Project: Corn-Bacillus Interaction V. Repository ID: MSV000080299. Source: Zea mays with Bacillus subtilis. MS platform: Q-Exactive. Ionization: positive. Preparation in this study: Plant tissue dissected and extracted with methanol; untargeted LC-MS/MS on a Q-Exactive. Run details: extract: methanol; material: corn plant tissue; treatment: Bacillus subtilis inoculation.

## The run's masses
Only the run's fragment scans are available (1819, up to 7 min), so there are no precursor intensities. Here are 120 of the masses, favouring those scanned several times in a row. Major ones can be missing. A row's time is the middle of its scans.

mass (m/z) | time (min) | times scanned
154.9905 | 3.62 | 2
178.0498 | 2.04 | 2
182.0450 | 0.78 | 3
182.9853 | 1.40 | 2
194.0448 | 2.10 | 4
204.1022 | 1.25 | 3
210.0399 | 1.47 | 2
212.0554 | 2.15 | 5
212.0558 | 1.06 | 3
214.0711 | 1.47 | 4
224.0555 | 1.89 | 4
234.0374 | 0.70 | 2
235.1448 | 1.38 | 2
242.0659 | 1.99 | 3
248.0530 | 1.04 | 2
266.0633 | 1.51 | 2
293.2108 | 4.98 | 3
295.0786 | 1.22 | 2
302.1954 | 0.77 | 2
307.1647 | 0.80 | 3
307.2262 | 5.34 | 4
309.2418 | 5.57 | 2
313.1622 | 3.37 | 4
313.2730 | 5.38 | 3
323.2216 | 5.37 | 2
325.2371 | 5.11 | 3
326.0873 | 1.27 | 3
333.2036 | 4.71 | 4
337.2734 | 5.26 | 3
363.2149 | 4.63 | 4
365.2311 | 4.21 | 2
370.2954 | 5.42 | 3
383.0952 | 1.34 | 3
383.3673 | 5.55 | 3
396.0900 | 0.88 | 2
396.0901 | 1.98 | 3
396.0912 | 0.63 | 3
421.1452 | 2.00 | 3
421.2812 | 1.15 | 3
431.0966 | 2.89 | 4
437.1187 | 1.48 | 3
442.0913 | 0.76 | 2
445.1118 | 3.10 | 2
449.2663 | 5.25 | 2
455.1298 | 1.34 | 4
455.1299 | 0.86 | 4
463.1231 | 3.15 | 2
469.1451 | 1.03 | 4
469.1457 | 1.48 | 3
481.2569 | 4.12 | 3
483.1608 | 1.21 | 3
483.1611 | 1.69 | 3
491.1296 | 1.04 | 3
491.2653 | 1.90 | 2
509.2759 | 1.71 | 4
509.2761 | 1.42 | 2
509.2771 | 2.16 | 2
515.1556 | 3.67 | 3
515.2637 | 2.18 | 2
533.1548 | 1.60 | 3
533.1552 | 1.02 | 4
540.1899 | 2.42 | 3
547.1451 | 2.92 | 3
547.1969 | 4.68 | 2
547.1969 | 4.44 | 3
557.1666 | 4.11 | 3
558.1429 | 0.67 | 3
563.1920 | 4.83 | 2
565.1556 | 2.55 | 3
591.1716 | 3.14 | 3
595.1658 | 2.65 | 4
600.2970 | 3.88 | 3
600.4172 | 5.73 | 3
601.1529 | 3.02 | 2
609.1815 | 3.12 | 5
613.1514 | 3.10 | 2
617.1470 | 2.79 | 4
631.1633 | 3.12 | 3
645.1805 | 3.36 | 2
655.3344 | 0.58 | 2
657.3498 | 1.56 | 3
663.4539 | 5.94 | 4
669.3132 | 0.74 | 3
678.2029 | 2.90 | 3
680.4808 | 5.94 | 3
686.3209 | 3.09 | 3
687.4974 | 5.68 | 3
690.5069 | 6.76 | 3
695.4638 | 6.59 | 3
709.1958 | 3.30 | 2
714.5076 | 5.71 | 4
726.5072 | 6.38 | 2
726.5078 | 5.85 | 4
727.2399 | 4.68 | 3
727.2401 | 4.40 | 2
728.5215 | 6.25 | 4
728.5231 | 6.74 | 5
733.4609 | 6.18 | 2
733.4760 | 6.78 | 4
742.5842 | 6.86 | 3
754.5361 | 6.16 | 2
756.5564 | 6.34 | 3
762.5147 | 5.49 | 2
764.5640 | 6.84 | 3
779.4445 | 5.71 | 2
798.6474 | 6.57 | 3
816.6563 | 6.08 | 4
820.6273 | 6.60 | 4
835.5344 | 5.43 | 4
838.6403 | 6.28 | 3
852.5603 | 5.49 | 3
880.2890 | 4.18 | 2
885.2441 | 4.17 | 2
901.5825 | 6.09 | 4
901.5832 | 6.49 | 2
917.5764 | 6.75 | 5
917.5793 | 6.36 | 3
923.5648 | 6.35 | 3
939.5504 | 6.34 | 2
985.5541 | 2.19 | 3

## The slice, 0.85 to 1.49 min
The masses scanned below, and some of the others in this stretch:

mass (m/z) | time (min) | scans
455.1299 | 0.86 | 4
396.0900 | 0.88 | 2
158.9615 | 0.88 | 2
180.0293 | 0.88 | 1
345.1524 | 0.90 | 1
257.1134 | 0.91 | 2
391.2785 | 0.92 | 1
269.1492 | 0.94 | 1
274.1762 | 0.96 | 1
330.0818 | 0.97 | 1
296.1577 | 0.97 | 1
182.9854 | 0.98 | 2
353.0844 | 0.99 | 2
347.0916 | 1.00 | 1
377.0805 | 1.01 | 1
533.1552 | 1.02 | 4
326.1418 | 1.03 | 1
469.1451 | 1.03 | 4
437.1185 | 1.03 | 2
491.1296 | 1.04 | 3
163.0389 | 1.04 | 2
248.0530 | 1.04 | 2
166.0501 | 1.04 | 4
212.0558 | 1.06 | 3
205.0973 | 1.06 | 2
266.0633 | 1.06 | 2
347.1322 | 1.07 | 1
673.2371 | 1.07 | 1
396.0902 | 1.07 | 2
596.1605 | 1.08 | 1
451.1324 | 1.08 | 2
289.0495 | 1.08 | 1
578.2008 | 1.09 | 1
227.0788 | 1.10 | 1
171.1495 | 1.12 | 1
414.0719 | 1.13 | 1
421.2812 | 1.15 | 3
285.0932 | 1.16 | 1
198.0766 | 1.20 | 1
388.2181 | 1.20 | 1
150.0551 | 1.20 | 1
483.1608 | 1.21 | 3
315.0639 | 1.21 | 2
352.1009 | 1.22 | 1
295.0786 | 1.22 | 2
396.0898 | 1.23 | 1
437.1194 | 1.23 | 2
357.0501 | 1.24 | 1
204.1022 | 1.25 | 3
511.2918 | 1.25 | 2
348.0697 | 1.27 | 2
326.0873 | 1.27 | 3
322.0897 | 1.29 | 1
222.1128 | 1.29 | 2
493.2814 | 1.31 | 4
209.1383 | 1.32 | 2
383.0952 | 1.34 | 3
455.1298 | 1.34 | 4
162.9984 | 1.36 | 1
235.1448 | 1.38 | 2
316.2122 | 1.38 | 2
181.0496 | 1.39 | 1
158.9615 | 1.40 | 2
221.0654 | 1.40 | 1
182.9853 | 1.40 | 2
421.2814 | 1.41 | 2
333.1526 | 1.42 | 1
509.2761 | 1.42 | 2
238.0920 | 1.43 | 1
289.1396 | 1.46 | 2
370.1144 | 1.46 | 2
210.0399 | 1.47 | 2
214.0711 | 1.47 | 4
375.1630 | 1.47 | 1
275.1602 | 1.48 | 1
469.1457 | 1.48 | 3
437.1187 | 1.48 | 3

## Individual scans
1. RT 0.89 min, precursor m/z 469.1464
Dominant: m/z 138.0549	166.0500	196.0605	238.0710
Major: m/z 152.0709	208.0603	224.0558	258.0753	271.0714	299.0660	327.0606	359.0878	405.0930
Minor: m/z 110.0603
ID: By mass alone: 152.0709 C8H10NO2+, 110.0603 C6H8NO+. Formula: undetermined. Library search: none.

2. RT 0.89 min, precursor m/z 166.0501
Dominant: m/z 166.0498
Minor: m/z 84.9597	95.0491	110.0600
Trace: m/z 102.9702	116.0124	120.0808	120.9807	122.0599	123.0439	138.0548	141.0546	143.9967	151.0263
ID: Ion formula C8H8NO3+; adduct and structure open. May be an in-source fragment. (p = 0.97).
Peaks:
95.0491 = C6H7O+ (loss of C2HNO2)
110.0600 = C6H8NO+ (loss of C2O2)
122.0599 = C7H8NO+ (loss of CO2)
123.0439 = C7H7O2+ (loss of HNCO)
138.0548 = C7H8NO2+ (loss of CO)
151.0263 = C7H5NO3+•
166.0498 = C8H8NO3+ precursor

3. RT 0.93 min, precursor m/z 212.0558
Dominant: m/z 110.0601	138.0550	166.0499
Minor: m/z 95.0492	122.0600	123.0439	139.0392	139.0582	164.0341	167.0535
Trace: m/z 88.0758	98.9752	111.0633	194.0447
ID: Likely DIMBOA, COc1ccc2c(c1)OC(O)C(=O)N2O (C9H9NO5, [M+H]+). (p = 0.78).
Peaks:
95.0492 = C6H7O+
110.0601 = C6H8NO+
122.0600 = C7H8NO+ (loss of C2H2O4)
123.0439 = C7H7O2+ (loss of C2H3NO3)
138.0550 = C7H8NO2+ (loss of C2H2O3)
139.0392 = C7H7O3+ (loss of C2H3NO2)
164.0341 = C8H6NO3+ (loss of CH4O2)
166.0499 = C8H8NO3+ (loss of CH2O2)
194.0447 = C9H8NO4+ (loss of H2O)
Chance of each structure for C9H9NO5 [M+H]+:
DIMBOA, COc1ccc2c(c1)OC(O)C(=O)N2O 0.78
none of these 0.22

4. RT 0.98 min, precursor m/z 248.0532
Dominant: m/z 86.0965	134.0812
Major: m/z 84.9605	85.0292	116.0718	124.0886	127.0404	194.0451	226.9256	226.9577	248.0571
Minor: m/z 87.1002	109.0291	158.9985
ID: By mass alone: 134.0812 C5H12NO3+, 109.0291 C6H5O2+, 85.0292 C4H5O2+. Formula: undetermined. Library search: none.

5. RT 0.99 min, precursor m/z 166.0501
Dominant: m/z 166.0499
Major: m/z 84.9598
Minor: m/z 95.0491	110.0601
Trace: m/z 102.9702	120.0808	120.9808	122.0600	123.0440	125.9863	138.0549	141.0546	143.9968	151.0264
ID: Ion formula C8H8NO3+; adduct and structure open. May be an in-source fragment.

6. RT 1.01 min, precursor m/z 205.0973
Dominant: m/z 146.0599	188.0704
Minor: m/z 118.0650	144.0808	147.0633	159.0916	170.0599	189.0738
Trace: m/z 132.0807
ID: C11H12N2O2, seen as [M+H]+. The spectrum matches Tryptophan, NC(Cc1c[nH]c2ccccc12)C(=O)O (MSI level 2). Could also be O=C(O)CNCc1c[nH]c2ccccc12.
Peaks:
118.0650 = C8H8N+ (loss of C3H5NO2)
132.0807 = C9H10N+ (loss of C2H3NO2)
144.0808 = C10H10N+ (loss of CH3NO2)
146.0599 = C9H8NO+ (loss of C2H5NO)
159.0916 = C10H11N2+ (loss of CH2O2)
170.0599 = C11H8NO+ (loss of H2O + NH3)
188.0704 = C11H10NO2+ (loss of NH3)

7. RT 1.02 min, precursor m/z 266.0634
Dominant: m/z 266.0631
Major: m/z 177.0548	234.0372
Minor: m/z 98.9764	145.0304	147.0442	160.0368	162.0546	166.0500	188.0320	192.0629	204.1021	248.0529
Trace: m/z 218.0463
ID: Best ion formula, uncertain: C10H13NNaO6+. (p = 0.70).
Peaks:
147.0442 = C9H7O2+
160.0368 = C7H7NNaO2+
162.0546 = C9H8NO2+
166.0500 = C8H8NO3+
177.0548 = C10H9O3+
188.0320 = C8H7NNaO3+ (loss of C2H6O3)
192.0629 = C8H11NNaO3+ (loss of C2H2O3)
234.0372 = C9H9NNaO5+ (loss of CH4O)
248.0529 = C10H11NNaO5+ (loss of H2O)
266.0631 = C10H13NNaO6+ precursor

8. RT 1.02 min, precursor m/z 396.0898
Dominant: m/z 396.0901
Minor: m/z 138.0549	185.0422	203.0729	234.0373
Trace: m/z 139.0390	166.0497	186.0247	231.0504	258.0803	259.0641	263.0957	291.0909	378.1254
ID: Likely formula C15H19NO10 ([M+Na]+, ion C15H19NNaO10+). This scan alone may not settle the call. (p = 0.89).
Peaks:
138.0549 = C7H8NO2+
139.0390 = C7H7O3+
166.0497 = C8H8NO3+
185.0422 = C6H10NaO5+
186.0247 = C3H8NO8+
203.0729 = C15H9N+•
231.0504 = C9H11O7+
234.0373 = C9H9NNaO5+
396.0901 = C15H19NNaO10+ precursor
Chance of each structure for C15H19NO10 [M+Na]+:
DIMBOA + O-Hex, COc1ccc2c(c1)OC(OC1OC(CO)C(O)C(O)C1O)C(=O)N2O 0.18
COC(=O)CC(C=CC(=O)O)=C(C#N)OC1OC(CO)C(O)C(O)C1O 0.07
none of these 0.75

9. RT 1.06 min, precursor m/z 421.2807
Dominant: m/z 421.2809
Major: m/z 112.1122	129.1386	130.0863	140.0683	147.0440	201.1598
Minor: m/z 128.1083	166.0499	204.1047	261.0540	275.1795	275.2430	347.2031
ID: Likely formula C22H36N4O4 ([M+H]+, ion C22H37N4O4+). (p = 0.86).
Peaks:
112.1122 = C7H14N+
129.1386 = C7H17N2+
130.0863 = C6H12NO2+
140.0683 = C5H8N4O+•
147.0440 = C9H7O2+
166.0499 = C8H8NO3+
201.1598 = C10H21N2O2+
275.2430 = C13H31N4O2+
421.2809 = C22H37N4O4+ precursor

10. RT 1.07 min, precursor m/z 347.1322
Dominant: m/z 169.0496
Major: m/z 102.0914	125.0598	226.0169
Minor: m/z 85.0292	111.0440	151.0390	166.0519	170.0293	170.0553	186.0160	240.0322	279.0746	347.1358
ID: Likely formula C13H24O9 ([M+Na]+, ion C13H24NaO9+). This scan alone may not settle the call. (p = 0.90).
Peaks:
85.0292 = C4H5O2+
111.0440 = C6H7O2+
125.0598 = C7H9O2+
151.0390 = C8H7O3+
169.0496 = C8H9O4+
186.0160 = C7H6O6+•

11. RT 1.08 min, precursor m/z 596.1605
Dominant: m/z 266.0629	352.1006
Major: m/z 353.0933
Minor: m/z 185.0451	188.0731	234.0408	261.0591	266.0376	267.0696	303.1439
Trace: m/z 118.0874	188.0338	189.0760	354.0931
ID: Tentative formulas, best first: C26H30NO15+ 0.78. Assuming C26H30NO15+: assigned ions: 353.0933 C9H21O14+, 303.1439 C14H23O7+, 267.0696 C9H15O9+, 261.0591 C10H13O8+, 234.0408 C11H8NO5+, 185.0451 C8H9O5+. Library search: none.

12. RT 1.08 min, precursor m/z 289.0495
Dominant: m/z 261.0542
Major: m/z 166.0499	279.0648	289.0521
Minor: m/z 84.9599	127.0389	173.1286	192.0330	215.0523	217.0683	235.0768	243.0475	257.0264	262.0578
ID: Reads as iron adduct ion (FeC12H18O3Na+). This scan alone may not settle the call. (p = 0.74)

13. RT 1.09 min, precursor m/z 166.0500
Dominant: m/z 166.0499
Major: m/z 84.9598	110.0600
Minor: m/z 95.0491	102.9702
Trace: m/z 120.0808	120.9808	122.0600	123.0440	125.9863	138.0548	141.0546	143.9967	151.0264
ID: Ion formula C8H8NO3+; adduct and structure open. May be an in-source fragment. (p = 0.95).
Peaks:
95.0491 = C6H7O+ (loss of C2HNO2)
110.0600 = C6H8NO+ (loss of C2O2)
122.0600 = C7H8NO+ (loss of CO2)
123.0440 = C7H7O2+ (loss of HNCO)
138.0548 = C7H8NO2+ (loss of CO)
151.0264 = C7H5NO3+•
166.0499 = C8H8NO3+ precursor

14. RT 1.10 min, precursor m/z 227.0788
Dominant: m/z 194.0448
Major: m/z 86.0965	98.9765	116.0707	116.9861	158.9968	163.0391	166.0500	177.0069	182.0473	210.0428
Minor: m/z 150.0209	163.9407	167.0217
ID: Elutes with scan 6, and the two masses fit one molecule, C11H12N2O2, as [M+H]+ there and [M+Na]+ here. The ion is then C11H12N2NaO2+.

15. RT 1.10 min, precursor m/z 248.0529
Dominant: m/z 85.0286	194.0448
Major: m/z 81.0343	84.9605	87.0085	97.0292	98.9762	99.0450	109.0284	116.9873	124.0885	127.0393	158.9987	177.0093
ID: Best ion formula, uncertain: C12H10NO5+. (p = 0.69).
Peaks:
81.0343 = C5H5O+
85.0286 = C4H5O2+
87.0085 = C3H3O3+
97.0292 = C5H5O2+
109.0284 = C6H5O2+
127.0393 = C6H7O3+
194.0448 = C9H8NO4+ (loss of C3H2O)

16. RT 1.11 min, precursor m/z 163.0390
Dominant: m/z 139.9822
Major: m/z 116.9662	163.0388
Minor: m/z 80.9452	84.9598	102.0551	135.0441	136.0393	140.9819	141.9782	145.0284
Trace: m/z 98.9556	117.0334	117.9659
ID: Best ion formula, uncertain: C9H7O3+. Some main peaks are unassigned, so the spectrum may be mixed.

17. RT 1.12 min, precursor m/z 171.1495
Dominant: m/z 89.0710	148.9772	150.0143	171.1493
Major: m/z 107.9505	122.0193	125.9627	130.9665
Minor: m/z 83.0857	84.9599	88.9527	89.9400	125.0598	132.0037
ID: Best ion formula, uncertain: C9H19N2O+. This scan alone may not settle the call. Some main peaks are unassigned, so the spectrum may be mixed.

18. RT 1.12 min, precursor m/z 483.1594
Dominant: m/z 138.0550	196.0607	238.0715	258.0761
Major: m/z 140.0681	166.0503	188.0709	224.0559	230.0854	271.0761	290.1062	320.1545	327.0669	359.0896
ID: Formula: undetermined. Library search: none.

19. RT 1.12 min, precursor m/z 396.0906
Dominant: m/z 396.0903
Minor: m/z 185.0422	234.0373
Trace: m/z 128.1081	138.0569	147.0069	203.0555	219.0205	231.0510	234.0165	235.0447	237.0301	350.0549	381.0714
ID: [M+Na]+ of C15H19NO10; probably DIMBOA + O-Hex, COc1ccc2c(c1)OC(OC1OC(CO)C(O)C(O)C1O)C(=O)N2O or a near isomer. (p = 0.74).
Peaks:
185.0422 = C6H10NaO5+
203.0555 = C8H11O6+
231.0510 = C9H11O7+
234.0373 = C9H9NNaO5+
235.0447 = C8H11O8+
396.0903 = C15H19NNaO10+ precursor

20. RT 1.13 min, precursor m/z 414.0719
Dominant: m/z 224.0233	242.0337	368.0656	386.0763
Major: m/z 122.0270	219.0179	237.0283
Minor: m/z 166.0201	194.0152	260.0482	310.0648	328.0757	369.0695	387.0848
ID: Mass differences fit CO to 386.0763, CH2O2 to 368.0656. Tentative formulas, best first: C19H16ClF3NO4+ 0.49. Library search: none.

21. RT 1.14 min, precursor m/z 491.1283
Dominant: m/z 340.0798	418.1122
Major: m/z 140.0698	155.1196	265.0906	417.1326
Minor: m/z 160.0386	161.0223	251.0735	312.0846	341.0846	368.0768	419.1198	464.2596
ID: Formula: undetermined. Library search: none.

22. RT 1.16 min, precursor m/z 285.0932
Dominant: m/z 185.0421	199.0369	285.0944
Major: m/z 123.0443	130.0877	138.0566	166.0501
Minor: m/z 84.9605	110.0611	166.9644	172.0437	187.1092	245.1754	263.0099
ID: Likely formula C11H18O7 ([M+Na]+, ion C11H18NaO7+). (p = 0.83).
Peaks:
123.0443 = C7H7O2+
185.0421 = C6H10NaO5+
285.0944 = C11H18NaO7+ precursor

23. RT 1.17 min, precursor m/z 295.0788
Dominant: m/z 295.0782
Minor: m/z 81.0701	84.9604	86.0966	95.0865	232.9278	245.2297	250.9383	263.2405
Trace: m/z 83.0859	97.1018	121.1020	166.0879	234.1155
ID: Reads as inorganic or metal-containing ion. This scan alone may not settle the call. (p = 0.78)

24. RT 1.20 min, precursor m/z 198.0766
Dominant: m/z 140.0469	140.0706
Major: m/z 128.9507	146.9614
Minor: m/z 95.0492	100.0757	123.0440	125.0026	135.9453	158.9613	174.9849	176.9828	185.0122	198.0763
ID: Best ion formula, uncertain: C9H12NO4+. This scan alone may not settle the call. (p = 0.73).
Peaks:
95.0492 = C6H7O+
100.0757 = C5H10NO+ (loss of C4H2O3)
123.0440 = C7H7O2+ (loss of C2H5NO2)
140.0469 = C7H8O3+•
140.0706 = C7H10NO2+ (loss of C2H2O2)
198.0763 = C9H12NO4+ precursor

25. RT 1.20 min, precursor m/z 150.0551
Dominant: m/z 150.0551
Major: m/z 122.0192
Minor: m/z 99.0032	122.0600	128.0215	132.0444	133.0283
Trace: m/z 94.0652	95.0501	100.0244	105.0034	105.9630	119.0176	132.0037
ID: Best ion formula, uncertain: C8H8NO2+. May be an in-source fragment.

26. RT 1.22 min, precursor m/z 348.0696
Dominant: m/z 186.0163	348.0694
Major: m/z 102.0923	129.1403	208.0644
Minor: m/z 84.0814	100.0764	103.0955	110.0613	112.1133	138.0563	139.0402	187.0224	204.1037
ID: Ion formula C14H15NNaO8+; adduct and structure open. This ion alone may not settle the call.

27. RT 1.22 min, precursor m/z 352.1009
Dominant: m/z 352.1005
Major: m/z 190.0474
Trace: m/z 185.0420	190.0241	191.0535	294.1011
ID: Likely formula C14H19NO8 ([M+Na]+, ion C14H19NNaO8+). (p = 0.71).
Peaks:
185.0420 = C6H10NaO5+
190.0474 = C8H9NNaO3+
352.1005 = C14H19NNaO8+ precursor
Chance of each structure for C14H19NO8 [M+Na]+:
Lithospermoside, N#CC=C1C=CC(O)C(O)C1OC1OC(CO)C(O)C(O)C1O 0.10
none of these 0.90

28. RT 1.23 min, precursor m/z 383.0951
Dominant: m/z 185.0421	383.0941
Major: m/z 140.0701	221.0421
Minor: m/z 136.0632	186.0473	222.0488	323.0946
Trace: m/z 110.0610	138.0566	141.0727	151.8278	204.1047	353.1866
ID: Likely formula C15H20O10 ([M+Na]+, ion C15H20NaO10+). (p = 0.96).
Peaks:
185.0421 = C6H10NaO5+
221.0421 = C9H10NaO5+
383.0941 = C15H20NaO10+ precursor
Chance of each structure for C15H20O10 [M+Na]+:
Benzoic acid + 1O, 2MeO, O-Hex, COc1cc(C(=O)OC2OC(CO)C(O)C(O)C2O)cc(OC)c1O 0.11
Glucosyringic acid, COc1cc(C(=O)O)cc(OC)c1OC1OC(CO)C(O)C(O)C1O 0.10
COc1cc(C(=O)OC2OC(CO)C(O)C(O)C2O)cc(O)c1OC 0.06
none of these 0.73

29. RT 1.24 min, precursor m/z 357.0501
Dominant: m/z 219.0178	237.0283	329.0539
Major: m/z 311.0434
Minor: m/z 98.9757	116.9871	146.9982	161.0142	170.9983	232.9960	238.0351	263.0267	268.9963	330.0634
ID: Mass differences fit CO to 329.0539, CH2O2 to 311.0434. Tentative formulas, best first: C12H13N4O7S+ 0.54. The first would be C12H12N4O7S as [M+H]+. Assuming C12H13N4O7S+: assigned ions: 329.0539 C11H13N4O6S+, 311.0434 C11H11N4O5S+, 268.9963 C8H5N4O5S+, 238.0351 C10H8NO6+, 237.0283 C5H9N4O5S+, 219.0178 C5H7N4O4S+. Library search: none.

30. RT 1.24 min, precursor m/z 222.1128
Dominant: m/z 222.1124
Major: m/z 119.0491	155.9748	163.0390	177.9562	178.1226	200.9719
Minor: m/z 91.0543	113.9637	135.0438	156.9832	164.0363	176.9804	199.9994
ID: Ion formula C12H16NO3+; adduct and structure open.

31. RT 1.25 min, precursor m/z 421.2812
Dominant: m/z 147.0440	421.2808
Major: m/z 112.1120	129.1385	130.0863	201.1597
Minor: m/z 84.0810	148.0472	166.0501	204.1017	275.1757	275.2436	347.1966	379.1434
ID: Likely formula C22H36N4O4 ([M+H]+, ion C22H37N4O4+). (p = 0.88).
Peaks:
84.0810 = C5H10N+
112.1120 = C7H14N+
129.1385 = C7H17N2+
130.0863 = C6H12NO2+
147.0440 = C9H7O2+
166.0501 = C8H8NO3+
201.1597 = C10H21N2O2+
204.1017 = C12H14NO2+
275.1757 = C16H23N2O2+
275.2436 = C13H31N4O2+
347.1966 = C19H27N2O4+ (loss of C3H10N2)
421.2808 = C22H37N4O4+ precursor

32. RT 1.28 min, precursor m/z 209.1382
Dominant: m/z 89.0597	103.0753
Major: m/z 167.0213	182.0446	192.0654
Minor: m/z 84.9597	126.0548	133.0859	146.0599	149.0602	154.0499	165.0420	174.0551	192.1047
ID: Tentatively COCCOCCOCCOCCO (C9H20O5, [M+H]+). (p = 0.68).
Peaks:
89.0597 = C4H9O2+
103.0753 = C5H11O2+
133.0859 = C6H13O3+ (loss of C3H8O2)
Chance of each structure for C9H20O5 [M+H]+:
COCCOCCOCCOCCO 0.68
none of these 0.32

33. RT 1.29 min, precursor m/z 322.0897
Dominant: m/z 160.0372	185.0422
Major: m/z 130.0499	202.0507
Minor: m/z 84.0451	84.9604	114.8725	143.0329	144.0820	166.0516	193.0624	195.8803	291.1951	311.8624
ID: Mass differences fit C6H10O5 to 160.0372. By mass alone: 130.0499 C5H8NO3+, 84.0451 C4H6NO+. Formula: undetermined. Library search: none.

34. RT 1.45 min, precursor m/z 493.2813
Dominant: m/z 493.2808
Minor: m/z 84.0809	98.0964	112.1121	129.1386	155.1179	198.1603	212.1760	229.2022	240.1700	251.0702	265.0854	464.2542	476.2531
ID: Tentatively O=C1C2c3cc(ccc3OC2c2ccc(O)cc2)C2CC(O)=NCCCN1CCCCNCCCN2 or a related isomer (C28H36N4O4, [M+H]+). (p = 0.52). Likely class: 2-arylbenzofuran flavonoids.
Peaks:
84.0809 = C5H10N+
98.0964 = C6H12N+
112.1121 = C7H14N+
129.1386 = C7H17N2+
155.1179 = C8H15N2O+
198.1603 = C10H20N3O+
212.1760 = C11H22N3O+
229.2022 = C11H25N4O+
240.1700 = C12H22N3O2+
251.0702 = C16H11O3+
265.0854 = C17H13O3+
464.2542 = C27H34N3O4+ (loss of CH3N)
476.2531 = C28H34N3O4+ (loss of NH3)
493.2808 = C28H37N4O4+ precursor
Chance of each structure for C28H36N4O4 [M+H]+:
O=C1C2c3cc(ccc3OC2c2ccc(O)cc2)C2CC(O)=NCCCN1CCCCNCCCN2 0.42
O=C1CC2NCCCNCCCCN(CCCN1)C(=O)C1c3c(cccc32)OC1c1ccc(O)cc1 0.13
O=C1CC2NCCCNCCCCN(CCCN1)C(=O)C=Cc1ccc(O)c(c1)Oc1ccc2cc1 0.06
none of these 0.39

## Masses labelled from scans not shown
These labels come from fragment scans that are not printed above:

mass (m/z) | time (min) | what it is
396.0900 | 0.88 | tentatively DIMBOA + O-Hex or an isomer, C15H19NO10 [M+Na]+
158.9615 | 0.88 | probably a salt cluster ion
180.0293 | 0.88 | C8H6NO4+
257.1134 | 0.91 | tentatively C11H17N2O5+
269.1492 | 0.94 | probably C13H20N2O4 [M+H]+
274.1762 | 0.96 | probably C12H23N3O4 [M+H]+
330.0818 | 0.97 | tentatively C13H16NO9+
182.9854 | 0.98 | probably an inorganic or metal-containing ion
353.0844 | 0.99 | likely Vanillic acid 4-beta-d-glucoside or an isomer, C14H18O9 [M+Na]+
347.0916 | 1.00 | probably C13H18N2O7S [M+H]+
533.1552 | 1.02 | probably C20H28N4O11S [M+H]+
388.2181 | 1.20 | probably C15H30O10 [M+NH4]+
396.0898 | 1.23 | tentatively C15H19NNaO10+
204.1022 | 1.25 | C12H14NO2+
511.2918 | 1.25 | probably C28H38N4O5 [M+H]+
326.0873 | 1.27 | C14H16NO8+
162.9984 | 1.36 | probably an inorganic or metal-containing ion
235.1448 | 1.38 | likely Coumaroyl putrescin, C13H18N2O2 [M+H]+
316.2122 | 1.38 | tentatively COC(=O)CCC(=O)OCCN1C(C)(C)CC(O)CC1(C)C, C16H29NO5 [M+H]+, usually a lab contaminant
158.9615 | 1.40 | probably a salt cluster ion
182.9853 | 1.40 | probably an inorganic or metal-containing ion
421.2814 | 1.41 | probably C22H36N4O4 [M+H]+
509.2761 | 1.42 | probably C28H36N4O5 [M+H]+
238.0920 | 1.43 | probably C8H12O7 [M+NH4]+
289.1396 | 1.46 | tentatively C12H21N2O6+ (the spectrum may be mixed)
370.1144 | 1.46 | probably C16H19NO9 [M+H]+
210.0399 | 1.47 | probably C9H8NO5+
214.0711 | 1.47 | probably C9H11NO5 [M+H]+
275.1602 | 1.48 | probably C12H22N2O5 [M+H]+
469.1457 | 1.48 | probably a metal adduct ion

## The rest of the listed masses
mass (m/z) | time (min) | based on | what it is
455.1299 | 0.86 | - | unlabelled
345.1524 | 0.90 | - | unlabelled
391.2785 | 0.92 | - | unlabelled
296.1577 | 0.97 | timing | probably [M+Na]+ of the molecule that gives 274.1762 (C12H23N3O4)
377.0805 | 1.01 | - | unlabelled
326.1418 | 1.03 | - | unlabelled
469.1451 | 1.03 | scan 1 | unlabelled
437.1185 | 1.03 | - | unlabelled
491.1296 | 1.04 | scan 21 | unlabelled
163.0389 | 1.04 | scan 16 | tentatively C9H7O3+ (the spectrum may be mixed)
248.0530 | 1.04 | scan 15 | tentatively C12H10NO5+
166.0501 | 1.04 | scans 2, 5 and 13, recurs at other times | probably C8H8NO3+ (perhaps background, or a peak's tail)
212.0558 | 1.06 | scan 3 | likely DIMBOA, C9H9NO5 [M+H]+
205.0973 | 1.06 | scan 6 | putatively Tryptophan or an isomer, C11H12N2O2 [M+H]+
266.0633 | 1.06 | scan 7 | tentatively C10H13NNaO6+
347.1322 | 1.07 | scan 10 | probably C13H24O9 [M+Na]+
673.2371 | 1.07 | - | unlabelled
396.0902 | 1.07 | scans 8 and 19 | likely DIMBOA + O-Hex or an isomer, C15H19NO10 [M+Na]+
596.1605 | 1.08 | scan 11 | unlabelled
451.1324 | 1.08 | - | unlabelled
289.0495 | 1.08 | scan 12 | probably an iron adduct ion
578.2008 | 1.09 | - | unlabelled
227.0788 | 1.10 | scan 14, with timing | probably [M+Na]+ of the molecule that gives 205.0973 (putatively Tryptophan or an isomer)
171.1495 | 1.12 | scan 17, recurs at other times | tentatively C9H19N2O+ (the spectrum may be mixed) (perhaps background, or a peak's tail)
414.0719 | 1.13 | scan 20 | unlabelled
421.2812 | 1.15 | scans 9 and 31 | probably C22H36N4O4 [M+H]+
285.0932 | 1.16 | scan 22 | probably C11H18O7 [M+Na]+
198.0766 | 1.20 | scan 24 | tentatively C9H12NO4+
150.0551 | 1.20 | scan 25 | tentatively C8H8NO2+
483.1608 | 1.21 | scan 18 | unlabelled
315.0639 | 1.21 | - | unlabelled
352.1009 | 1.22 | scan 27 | probably C14H19NO8 [M+Na]+
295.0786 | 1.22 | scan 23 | probably an inorganic or metal-containing ion
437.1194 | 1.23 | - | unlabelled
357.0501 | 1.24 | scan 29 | unlabelled
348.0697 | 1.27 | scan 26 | probably C14H15NNaO8+
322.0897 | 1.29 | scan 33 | unlabelled
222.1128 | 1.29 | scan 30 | probably C12H16NO3+
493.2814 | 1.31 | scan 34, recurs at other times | tentatively O=C1C2c3cc(ccc3OC2c2ccc(O)cc2)C2CC(O)=NCCCN1CCCCNCCCN2 or an isomer, C28H36N4O4 [M+H]+ (perhaps background, or a peak's tail)
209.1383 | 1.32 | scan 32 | tentatively COCCOCCOCCOCCO, C9H20O5 [M+H]+, usually a lab contaminant
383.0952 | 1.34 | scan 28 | probably C15H20O10 [M+Na]+
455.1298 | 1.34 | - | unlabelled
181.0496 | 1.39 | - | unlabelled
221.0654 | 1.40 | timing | probably [M+H]+ of the molecule that gives 238.0920 (C8H12O7)
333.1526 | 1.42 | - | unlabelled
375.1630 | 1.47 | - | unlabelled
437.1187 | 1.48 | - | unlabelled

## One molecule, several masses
- At 0.96 min, 2 masses probably come from one molecule, C12H23N3O4: 274.1762 [M+H]+ and 296.1577 [M+Na]+.
- At 1.06 min, 2 masses probably come from one molecule, putatively Tryptophan or an isomer (C11H12N2O2): 205.0973 [M+H]+ and 227.0788 [M+Na]+.
- At 1.43 min, 2 masses probably come from one molecule, C8H12O7: 238.0920 [M+NH4]+ and 221.0654 [M+H]+.